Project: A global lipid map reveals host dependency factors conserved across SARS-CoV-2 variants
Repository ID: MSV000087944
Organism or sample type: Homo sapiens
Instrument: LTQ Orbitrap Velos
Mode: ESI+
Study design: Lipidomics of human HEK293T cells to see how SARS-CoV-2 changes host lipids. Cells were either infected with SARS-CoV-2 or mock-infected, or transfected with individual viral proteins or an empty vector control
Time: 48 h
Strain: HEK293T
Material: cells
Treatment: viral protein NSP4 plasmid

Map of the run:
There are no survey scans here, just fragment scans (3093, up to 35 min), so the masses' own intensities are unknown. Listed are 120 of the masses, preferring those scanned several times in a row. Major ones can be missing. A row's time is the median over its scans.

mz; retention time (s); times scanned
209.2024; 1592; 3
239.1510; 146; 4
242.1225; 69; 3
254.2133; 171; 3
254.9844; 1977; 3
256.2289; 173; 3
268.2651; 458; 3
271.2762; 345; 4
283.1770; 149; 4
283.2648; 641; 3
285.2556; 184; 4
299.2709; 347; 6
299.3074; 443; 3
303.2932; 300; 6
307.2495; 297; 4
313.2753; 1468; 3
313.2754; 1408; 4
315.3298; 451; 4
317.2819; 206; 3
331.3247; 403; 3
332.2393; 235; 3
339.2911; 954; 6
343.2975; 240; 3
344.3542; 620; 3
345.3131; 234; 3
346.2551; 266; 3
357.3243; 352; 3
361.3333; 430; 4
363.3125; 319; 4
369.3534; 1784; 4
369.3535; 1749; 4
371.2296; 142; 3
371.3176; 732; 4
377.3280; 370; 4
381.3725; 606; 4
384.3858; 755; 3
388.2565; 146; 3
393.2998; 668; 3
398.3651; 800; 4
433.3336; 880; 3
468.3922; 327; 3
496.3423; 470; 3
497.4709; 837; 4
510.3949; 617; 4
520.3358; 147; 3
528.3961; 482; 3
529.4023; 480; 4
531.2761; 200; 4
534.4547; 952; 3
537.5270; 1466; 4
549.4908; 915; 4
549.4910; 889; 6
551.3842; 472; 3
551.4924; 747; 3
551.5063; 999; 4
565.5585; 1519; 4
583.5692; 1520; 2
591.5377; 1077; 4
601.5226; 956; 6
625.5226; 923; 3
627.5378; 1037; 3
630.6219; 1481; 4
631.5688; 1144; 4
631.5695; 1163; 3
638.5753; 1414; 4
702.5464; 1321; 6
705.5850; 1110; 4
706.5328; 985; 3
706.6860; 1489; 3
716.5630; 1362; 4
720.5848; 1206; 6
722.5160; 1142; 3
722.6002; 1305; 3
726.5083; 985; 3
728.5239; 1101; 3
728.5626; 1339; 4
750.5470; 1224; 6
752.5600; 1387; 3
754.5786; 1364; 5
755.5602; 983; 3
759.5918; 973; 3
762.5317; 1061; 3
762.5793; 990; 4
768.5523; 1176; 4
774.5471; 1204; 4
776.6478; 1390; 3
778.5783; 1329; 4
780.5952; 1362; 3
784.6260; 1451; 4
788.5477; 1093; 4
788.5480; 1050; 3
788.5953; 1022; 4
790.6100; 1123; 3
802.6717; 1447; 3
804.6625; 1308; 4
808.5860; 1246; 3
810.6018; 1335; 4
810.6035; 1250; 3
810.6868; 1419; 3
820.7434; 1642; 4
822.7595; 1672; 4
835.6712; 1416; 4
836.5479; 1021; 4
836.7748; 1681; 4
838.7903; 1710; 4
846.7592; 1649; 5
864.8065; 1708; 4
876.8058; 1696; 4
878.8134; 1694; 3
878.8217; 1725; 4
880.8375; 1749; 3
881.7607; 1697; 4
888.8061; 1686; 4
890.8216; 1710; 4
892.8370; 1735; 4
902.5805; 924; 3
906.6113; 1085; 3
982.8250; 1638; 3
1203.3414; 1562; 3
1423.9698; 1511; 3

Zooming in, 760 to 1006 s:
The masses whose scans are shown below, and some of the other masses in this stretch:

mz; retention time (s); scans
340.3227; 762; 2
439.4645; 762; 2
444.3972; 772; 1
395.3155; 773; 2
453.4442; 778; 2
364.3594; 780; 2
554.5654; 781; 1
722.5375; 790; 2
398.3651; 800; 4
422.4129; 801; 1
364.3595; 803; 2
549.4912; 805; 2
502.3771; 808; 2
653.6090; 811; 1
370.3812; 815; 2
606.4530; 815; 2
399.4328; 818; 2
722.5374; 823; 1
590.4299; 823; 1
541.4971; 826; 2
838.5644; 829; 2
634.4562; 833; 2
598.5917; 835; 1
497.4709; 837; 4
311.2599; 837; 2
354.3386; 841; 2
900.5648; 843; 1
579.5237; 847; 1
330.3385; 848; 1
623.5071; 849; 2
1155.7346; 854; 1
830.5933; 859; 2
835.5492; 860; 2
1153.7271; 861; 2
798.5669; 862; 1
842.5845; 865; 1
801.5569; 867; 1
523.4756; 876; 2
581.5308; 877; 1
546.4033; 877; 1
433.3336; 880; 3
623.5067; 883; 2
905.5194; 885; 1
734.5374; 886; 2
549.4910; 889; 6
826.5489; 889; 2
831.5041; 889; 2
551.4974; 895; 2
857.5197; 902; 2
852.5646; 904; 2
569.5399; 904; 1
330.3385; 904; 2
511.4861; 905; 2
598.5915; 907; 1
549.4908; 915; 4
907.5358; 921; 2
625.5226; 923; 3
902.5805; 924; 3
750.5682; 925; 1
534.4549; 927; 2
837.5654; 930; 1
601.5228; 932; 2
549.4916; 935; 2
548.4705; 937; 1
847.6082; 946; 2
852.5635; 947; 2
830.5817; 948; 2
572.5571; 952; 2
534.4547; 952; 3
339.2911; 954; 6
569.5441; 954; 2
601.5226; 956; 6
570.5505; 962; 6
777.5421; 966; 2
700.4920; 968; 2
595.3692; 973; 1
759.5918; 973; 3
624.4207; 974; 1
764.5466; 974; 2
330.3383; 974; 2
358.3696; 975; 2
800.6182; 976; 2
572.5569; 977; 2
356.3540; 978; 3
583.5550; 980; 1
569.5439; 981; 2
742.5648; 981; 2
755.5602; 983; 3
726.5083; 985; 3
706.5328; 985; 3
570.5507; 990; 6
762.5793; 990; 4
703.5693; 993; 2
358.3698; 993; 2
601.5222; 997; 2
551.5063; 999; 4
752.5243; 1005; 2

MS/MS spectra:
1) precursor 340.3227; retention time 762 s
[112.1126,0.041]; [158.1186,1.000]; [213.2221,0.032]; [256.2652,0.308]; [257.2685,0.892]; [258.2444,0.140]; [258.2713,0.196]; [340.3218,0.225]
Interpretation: Ion formula C21H42NO2+; adduct and structure open. Confidence 0.99.
Fragment ions:
- 112.1126 C7H14N+
- 158.1186 C8H16NO2+
- 256.2652 C16H34NO+ (loss of C5H8O)
- 258.2444 C15H32NO2+ (loss of C6H10)
- 340.3218 C21H42NO2+ (precursor)

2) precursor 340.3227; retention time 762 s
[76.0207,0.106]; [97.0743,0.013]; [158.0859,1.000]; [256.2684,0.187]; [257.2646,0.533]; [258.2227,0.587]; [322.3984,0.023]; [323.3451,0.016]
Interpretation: Best ion formula, uncertain: C21H42NO2+. Some main peaks are unassigned, so the spectrum may be mixed.

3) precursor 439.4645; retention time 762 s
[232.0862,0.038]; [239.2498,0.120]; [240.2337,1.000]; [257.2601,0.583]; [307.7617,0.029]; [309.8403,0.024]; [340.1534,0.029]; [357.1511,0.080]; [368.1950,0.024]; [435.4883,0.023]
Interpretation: Ion C28H59N2O+, likely [M+H]+ of C28H58N2O; structure open. Confidence 0.96.
Fragment ions:
- 239.2498 C15H31N2+
- 240.2337 C15H30NO+
- 257.2601 C15H33N2O+

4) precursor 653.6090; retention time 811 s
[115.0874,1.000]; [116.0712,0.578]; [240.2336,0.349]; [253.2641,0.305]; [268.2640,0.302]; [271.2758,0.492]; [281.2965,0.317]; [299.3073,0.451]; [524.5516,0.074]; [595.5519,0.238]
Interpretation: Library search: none. No formula scored well. Fragments with one fitting formula: 116.0712 C5H10NO2+, 115.0874 C5H11N2O+.

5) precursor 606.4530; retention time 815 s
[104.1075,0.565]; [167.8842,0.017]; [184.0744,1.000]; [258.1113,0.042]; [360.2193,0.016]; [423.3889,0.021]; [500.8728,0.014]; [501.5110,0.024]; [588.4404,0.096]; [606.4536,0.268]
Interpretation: [M+H]+ of LPC 24:1, C32H64NO7P (rule-based lipid annotation).
Fragment ions:
- 104.1075 C5H14NO+
- 184.0744 C5H15NO4P+
- 258.1113 C8H21NO6P+
- 588.4404 C32H63NO6P+ (loss of H2O)
- 606.4536 C32H65NO7P+ (precursor)

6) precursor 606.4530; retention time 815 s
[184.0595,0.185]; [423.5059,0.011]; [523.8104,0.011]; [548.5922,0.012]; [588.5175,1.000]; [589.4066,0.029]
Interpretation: Ion formula C32H65NO7P+; adduct and structure open. This scan alone may not settle the call. Some main peaks are unassigned, so the spectrum may be mixed.

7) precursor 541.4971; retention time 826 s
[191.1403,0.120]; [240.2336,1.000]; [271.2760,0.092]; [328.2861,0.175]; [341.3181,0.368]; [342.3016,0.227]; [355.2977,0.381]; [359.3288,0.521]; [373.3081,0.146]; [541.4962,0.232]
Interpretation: Ion formula C32H65N2O4+; adduct and structure open. Confidence 0.99. Likely class: Fatty Acyls.
Fragment ions:
- 191.1403 C8H19N2O3+
- 240.2336 C15H30NO+
- 271.2760 C16H35N2O+
- 328.2861 C19H38NO3+
- 341.3181 C20H41N2O2+
- 342.3016 C20H40NO3+
- 355.2977 C20H39N2O3+
- 359.3288 C20H43N2O3+
- 373.3081 C20H41N2O4+
- 541.4962 C32H65N2O4+ (precursor)

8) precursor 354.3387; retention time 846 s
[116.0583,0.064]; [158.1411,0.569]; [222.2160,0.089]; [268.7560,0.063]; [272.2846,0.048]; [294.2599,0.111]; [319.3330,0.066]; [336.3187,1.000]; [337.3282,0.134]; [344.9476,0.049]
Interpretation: Best ion formula, uncertain: C22H44NO2+. Some main peaks are unassigned, so the spectrum may be mixed.

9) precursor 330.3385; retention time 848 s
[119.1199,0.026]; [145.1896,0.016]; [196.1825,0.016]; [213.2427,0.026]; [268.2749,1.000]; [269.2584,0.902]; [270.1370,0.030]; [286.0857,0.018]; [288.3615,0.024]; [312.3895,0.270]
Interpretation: Ion formula C20H44NO2+; adduct and structure open. This scan alone may not settle the call. Some main peaks are unassigned, so the spectrum may be mixed.

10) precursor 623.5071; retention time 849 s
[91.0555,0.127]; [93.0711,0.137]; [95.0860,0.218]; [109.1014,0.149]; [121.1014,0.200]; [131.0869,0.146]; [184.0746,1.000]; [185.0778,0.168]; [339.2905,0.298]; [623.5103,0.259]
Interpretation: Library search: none. No formula scored well. Fragments with one fitting formula: 131.0869 C10H11+, 121.1014 C9H13+, 109.1014 C8H13+, 95.0860 C7H11+.

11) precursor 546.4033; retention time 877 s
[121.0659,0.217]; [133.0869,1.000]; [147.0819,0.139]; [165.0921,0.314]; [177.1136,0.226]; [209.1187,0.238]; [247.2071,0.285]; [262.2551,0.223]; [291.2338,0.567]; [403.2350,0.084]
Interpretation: Ion formula C29H56NO8+; adduct and structure open. Confidence 1.00.
Fragment ions:
- 121.0659 C8H9O+
- 147.0819 C10H11O+
- 165.0921 C10H13O2+
- 209.1187 C12H17O3+
- 247.2071 C17H27O+
- 262.2551 C18H32N+
- 291.2338 C19H31O2+
- 403.2350 C20H35O8+

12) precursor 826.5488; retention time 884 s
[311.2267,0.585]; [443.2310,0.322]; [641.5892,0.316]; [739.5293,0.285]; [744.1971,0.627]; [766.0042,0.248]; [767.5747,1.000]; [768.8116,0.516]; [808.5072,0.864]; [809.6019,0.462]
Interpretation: Best ion formula, uncertain: C41H81NO13P+. Another ion of the same compound would help confirm this.

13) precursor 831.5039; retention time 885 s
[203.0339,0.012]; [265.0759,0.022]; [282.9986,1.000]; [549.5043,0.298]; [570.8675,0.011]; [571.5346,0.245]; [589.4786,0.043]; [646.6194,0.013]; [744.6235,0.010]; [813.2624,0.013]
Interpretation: Likely the lipid PI 32:1 (C41H77O13P, [M+Na]+). This scan alone may not settle the call. Confidence 0.72.
Fragment ions:
- 571.5346 C35H71O5+
- 589.4786 C37H66O3P+

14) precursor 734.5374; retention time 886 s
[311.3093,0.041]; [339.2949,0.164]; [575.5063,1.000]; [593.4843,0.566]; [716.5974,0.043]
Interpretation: Best ion formula, uncertain: C39H77NO9P+. Confidence 0.54.
Fragment ions:
- 339.2949 C24H37N+•
- 575.5063 C37H67O4+
Possible structures for C39H73O9P [M+NH4]+ (probability):
- Phosphatidyl ethanol, CCCCCCC=CCCCCCCCC(=O)OC(COC(=O)CCCCCCCC=CCCCCCCCC)COP(=O)(O)OCCO 0.13
- other 0.87

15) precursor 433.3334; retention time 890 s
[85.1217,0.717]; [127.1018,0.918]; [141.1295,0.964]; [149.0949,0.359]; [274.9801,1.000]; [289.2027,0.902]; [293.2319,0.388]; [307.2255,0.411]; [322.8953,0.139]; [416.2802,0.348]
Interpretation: Best ion formula, uncertain: C27H45O4+. This scan alone may not settle the call. Some main peaks are unassigned, so the spectrum may be mixed.

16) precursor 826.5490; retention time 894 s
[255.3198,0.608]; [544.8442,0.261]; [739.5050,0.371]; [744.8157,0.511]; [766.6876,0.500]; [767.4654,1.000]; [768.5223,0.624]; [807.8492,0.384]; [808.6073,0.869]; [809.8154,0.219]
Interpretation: Elutes with scan 13, and the two masses fit one molecule, C41H77O13P, as [M+Na]+ there and [M+NH4]+ here. So this ion is probably C41H81NO13P+.

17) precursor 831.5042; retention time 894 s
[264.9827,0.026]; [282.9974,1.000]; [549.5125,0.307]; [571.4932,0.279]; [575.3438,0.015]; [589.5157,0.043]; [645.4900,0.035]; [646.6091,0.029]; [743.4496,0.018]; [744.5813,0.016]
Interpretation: Best ion formula, uncertain: C41H77NaO13P+. This scan alone may not settle the call.

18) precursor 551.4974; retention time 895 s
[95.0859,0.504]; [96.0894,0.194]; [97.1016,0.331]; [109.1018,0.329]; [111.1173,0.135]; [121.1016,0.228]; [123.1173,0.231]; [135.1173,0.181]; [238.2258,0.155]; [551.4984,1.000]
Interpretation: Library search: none. Formula candidates: C37H63N2O+ 0.14. Fragments with one fitting formula: 135.1173 C10H15+, 123.1173 C9H15+, 121.1016 C9H13+, 111.1173 C8H15+, 109.1018 C8H13+, 97.1016 C7H13+, 95.0859 C7H11+.

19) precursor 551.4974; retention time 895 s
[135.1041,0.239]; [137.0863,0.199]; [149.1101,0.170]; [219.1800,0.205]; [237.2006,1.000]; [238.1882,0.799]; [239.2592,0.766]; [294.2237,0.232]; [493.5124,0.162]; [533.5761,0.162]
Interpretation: Best ion formula, uncertain: C35H65O4+. The selected precursor is its M+2 isotope peak.

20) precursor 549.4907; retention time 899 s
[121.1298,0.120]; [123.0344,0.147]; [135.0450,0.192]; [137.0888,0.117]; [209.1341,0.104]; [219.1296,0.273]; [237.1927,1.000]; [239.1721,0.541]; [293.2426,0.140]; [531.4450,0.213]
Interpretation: Ion formula C35H65O4+; adduct and structure open. This scan alone may not settle the call. Some main peaks are unassigned, so the spectrum may be mixed.

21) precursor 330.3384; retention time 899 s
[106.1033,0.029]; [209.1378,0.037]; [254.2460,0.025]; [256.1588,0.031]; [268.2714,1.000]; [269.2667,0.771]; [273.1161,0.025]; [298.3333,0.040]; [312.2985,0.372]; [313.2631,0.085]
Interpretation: Best ion formula, uncertain: C20H44NO2+. Some main peaks are unassigned, so the spectrum may be mixed.

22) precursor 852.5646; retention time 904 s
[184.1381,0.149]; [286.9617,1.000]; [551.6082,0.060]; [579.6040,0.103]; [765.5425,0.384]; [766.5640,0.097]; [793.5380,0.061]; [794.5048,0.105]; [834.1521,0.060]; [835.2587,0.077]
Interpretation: Best ion formula, uncertain: C48H79NNaO10+. Another ion of the same compound would help confirm this. Some main peaks are unassigned, so the spectrum may be mixed.

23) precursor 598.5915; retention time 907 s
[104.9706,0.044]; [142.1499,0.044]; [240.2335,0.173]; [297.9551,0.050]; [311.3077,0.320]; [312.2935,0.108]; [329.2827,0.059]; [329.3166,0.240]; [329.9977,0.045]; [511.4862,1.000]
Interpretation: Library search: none. Formula candidates: C36H76N3O3+ 0.09.

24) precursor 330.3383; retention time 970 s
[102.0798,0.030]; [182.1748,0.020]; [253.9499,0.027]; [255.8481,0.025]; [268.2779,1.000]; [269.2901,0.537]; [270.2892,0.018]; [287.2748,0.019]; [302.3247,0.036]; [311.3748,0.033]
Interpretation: Best ion formula, uncertain: C20H44NO2+. This scan alone may not settle the call. Confidence 0.75.

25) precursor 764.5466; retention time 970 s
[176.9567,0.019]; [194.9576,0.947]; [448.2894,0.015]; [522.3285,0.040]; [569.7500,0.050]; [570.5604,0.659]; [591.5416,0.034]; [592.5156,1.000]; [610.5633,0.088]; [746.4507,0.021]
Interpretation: Best ion formula, uncertain: C40H79NO10P+. This scan alone may not settle the call. Confidence 0.75.
Fragment ions:
- 194.9576 C3H2NO7P+•

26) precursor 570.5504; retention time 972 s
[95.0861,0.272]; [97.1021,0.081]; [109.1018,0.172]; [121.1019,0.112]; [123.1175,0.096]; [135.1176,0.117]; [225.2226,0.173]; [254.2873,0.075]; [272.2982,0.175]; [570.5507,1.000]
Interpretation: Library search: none. No formula scored well. Fragments with one fitting formula: 135.1176 C10H15+, 123.1175 C9H15+, 121.1019 C9H13+, 109.1018 C8H13+, 97.1021 C7H13+, 95.0861 C7H11+.

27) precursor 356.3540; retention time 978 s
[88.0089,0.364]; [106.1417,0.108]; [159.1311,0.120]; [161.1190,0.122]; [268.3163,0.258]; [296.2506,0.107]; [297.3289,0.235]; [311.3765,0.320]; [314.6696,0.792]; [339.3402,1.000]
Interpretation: Ion formula C22H46NO2+; adduct and structure open. Some main peaks are unassigned, so the spectrum may be mixed.

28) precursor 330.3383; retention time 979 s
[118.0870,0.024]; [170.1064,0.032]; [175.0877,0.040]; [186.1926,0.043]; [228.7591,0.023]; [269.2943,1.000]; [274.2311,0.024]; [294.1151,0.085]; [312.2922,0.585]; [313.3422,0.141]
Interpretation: Best ion formula, uncertain: C20H44NO2+. Some main peaks are unassigned, so the spectrum may be mixed.

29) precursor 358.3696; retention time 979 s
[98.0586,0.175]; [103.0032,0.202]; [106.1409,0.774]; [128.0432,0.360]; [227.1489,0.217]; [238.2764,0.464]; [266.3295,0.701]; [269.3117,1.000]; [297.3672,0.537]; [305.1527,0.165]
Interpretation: Best ion formula, uncertain: C22H48NO2+. This scan alone may not settle the call.

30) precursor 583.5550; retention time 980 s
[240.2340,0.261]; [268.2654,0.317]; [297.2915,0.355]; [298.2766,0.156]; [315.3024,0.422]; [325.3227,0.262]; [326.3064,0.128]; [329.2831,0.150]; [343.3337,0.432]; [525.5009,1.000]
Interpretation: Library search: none. Formula candidates: C34H71N4O3+ 0.17.

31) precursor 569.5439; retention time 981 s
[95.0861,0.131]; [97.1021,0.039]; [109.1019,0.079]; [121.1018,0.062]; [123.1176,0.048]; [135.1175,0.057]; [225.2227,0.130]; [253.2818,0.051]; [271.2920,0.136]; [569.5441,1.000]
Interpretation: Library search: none. No formula scored well. Fragments with one fitting formula: 135.1175 C10H15+, 123.1176 C9H15+, 121.1018 C9H13+, 109.1019 C8H13+, 97.1021 C7H13+, 95.0861 C7H11+.

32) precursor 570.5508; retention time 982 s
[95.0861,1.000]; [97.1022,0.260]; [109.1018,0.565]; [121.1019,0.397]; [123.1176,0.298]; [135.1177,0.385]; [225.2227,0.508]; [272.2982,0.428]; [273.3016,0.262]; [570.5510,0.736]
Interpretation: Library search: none. No formula scored well. Fragments with one fitting formula: 135.1177 C10H15+, 123.1176 C9H15+, 121.1019 C9H13+, 109.1018 C8H13+, 97.1022 C7H13+, 95.0861 C7H11+.

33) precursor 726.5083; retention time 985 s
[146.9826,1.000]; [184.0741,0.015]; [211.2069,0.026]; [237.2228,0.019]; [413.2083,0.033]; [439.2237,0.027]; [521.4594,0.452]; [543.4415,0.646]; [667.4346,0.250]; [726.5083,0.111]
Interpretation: Ion C38H74NNaO8P+, likely [M+Na]+ of C38H74NO8P; structure open. Confidence 0.87. Likely class: Glycerophospholipids.
Fragment ions:
- 146.9826 C2H5NaO4P+
- 521.4594 C33H61O4+
- 543.4415 C33H60NaO4+
- 667.4346 C35H65NaO8P+ (loss of C3H9N)
- 726.5083 C38H74NNaO8P+ (precursor)

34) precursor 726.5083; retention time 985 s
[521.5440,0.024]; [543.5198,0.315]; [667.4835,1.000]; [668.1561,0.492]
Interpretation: Best ion formula, uncertain: C38H74NNaO8P+. This scan alone may not settle the call. Some main peaks are unassigned, so the spectrum may be mixed.

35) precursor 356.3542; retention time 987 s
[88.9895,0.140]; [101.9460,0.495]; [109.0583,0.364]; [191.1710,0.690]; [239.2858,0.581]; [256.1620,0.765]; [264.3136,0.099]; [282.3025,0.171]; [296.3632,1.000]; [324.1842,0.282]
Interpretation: Best ion formula, uncertain: C22H46NO2+. Some main peaks are unassigned, so the spectrum may be mixed.

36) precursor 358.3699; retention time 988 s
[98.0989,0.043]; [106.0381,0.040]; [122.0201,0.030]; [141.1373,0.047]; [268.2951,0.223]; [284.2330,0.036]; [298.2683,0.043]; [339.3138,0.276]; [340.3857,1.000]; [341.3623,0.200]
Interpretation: Best ion formula, uncertain: C22H48NO2+.

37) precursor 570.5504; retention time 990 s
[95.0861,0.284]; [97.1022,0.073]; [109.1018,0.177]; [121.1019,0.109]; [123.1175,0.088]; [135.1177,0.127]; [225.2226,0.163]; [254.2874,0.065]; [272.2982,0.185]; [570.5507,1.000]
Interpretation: Best ion formula, uncertain: C35H72NO4+. This scan alone may not settle the call. Confidence 0.68.
Fragment ions:
- 95.0861 C7H11+
- 97.1022 C7H13+
- 109.1018 C8H13+
- 121.1019 C9H13+
- 123.1175 C9H15+
- 135.1177 C10H15+
- 225.2226 C15H29O+
- 570.5507 C35H72NO4+ (precursor)

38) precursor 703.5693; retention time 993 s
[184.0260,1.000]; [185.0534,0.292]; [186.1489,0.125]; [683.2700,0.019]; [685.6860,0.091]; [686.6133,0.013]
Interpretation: Best ion formula, uncertain: C47H75O4+. This scan alone may not settle the call. Some main peaks are unassigned, so the spectrum may be mixed.

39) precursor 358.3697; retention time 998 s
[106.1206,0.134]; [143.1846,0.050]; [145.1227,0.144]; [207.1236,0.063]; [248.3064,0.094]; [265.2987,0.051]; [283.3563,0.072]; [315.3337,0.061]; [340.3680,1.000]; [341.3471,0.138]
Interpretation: Ion formula C22H48NO2+; adduct and structure open. Some main peaks are unassigned, so the spectrum may be mixed.

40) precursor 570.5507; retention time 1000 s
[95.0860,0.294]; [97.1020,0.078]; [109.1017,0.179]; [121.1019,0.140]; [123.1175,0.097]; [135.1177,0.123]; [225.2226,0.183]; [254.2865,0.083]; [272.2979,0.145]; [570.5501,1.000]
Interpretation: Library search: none. No formula scored well. Fragments with one fitting formula: 135.1177 C10H15+, 123.1175 C9H15+, 121.1019 C9H13+, 109.1017 C8H13+, 97.1020 C7H13+, 95.0860 C7H11+.

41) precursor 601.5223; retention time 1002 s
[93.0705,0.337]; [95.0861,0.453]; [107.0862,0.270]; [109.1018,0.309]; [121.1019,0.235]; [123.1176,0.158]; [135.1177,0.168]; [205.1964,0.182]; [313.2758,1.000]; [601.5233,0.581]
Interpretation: Best ion formula, uncertain: C39H69O4+.
Fragment ions:
- 93.0705 C7H9+
- 95.0861 C7H11+
- 107.0862 C8H11+
- 109.1018 C8H13+
- 121.1019 C9H13+
- 123.1176 C9H15+
- 135.1177 C10H15+
- 205.1964 C15H25+
- 313.2758 C19H37O3+
- 601.5233 C39H69O4+ (precursor)

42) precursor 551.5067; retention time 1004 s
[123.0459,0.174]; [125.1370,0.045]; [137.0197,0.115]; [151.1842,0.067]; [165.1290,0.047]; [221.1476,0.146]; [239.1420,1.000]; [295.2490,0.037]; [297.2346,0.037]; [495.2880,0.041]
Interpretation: Best ion formula, uncertain: C35H67O4+. This scan alone may not settle the call.

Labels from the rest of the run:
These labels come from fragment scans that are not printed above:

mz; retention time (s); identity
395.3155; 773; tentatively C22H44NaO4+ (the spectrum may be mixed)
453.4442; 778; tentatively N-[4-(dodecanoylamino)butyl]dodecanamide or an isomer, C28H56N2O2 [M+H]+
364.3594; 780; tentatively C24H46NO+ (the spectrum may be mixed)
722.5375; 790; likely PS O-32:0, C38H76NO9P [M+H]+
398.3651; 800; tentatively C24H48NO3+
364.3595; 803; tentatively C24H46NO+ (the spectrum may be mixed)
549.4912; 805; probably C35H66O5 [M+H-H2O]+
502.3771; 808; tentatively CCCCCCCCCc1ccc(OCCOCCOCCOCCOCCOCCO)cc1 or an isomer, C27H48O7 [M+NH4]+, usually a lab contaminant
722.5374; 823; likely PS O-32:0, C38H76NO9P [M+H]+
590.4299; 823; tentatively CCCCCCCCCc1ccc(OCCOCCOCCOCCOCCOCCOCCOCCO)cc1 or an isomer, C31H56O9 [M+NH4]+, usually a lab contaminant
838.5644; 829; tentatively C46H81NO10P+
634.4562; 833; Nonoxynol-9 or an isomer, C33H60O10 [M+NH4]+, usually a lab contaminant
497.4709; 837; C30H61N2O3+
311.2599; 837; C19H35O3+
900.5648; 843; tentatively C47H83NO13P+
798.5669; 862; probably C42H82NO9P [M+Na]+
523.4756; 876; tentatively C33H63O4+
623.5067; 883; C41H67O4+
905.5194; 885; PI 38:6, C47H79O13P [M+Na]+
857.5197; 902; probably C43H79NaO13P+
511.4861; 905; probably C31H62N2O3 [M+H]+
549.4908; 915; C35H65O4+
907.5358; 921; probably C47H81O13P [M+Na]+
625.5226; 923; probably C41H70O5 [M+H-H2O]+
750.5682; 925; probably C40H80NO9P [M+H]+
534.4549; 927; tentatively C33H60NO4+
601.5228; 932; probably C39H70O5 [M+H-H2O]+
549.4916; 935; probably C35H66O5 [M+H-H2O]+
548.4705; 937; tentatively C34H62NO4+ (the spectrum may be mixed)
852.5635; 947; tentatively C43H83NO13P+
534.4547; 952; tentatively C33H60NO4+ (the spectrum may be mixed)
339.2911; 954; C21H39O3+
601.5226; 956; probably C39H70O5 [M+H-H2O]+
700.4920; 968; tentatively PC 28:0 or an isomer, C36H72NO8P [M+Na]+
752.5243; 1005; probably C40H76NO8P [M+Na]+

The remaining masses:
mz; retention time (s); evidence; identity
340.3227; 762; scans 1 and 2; C21H42NO2+
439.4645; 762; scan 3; probably C28H58N2O [M+H]+
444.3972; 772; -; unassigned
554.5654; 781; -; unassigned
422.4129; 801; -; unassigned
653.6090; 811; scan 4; unassigned
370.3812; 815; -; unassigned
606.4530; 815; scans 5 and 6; LPC 24:1, C32H64NO7P [M+H]+
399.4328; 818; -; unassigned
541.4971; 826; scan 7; C32H65N2O4+
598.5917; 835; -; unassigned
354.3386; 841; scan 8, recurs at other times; tentatively C22H44NO2+ (the spectrum may be mixed) (perhaps background, or a peak's tail)
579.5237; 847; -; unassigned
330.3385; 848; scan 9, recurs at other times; probably C20H44NO2+ (the spectrum may be mixed) (perhaps background, or a peak's tail)
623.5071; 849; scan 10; unassigned
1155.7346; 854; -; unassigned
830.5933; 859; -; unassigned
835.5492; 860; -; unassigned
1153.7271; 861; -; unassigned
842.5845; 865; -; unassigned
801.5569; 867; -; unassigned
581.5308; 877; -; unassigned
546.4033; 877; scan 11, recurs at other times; C29H56NO8+ (perhaps background, or a peak's tail)
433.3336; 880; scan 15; tentatively C27H45O4+ (the spectrum may be mixed)
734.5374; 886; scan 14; tentatively C39H77NO9P+
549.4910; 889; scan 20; probably C35H65O4+ (the spectrum may be mixed)
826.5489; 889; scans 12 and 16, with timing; probably [M+NH4]+ of the molecule that gives 831.5041 (likely PI 32:1)
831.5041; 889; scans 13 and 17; likely PI 32:1, C41H77O13P [M+Na]+
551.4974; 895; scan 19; perhaps an isotope peak of C35H65O4+
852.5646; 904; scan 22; tentatively C48H79NNaO10+ (the spectrum may be mixed)
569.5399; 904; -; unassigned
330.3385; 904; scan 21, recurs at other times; tentatively C20H44NO2+ (the spectrum may be mixed) (perhaps background, or a peak's tail)
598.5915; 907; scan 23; unassigned
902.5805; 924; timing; probably [M+NH4]+ of the molecule that gives 907.5358 (C47H81O13P)
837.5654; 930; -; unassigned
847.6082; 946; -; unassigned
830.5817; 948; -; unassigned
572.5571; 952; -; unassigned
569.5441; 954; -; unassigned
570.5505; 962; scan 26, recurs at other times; unassigned (perhaps background, or a peak's tail)
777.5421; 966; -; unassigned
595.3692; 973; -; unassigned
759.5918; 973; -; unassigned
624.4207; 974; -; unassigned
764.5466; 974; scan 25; tentatively C40H79NO10P+
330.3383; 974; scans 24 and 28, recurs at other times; tentatively C20H44NO2+ (perhaps background, or a peak's tail)
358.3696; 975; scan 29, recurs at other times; tentatively C22H48NO2+ (perhaps background, or a peak's tail)
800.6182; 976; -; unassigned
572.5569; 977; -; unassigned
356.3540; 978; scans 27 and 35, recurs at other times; probably C22H46NO2+ (the spectrum may be mixed) (perhaps background, or a peak's tail)
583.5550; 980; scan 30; unassigned
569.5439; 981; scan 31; unassigned
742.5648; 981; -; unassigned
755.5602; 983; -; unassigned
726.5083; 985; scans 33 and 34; probably C38H74NO8P [M+Na]+
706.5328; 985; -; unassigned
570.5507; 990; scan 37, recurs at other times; tentatively C35H72NO4+ (perhaps background, or a peak's tail)
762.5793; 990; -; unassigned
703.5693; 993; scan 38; tentatively C47H75O4+ (the spectrum may be mixed)
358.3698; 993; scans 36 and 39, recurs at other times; tentatively C22H48NO2+ (perhaps background, or a peak's tail)
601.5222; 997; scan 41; tentatively C39H69O4+
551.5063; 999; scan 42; tentatively C35H67O4+

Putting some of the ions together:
- At 889 s, 2 masses probably come from one molecule, likely PI 32:1 (C41H77O13P): 831.5041 [M+Na]+ and 826.5489 [M+NH4]+.
- At 921 s, 2 masses probably come from one molecule, C47H81O13P: 907.5358 [M+Na]+ and 902.5805 [M+NH4]+.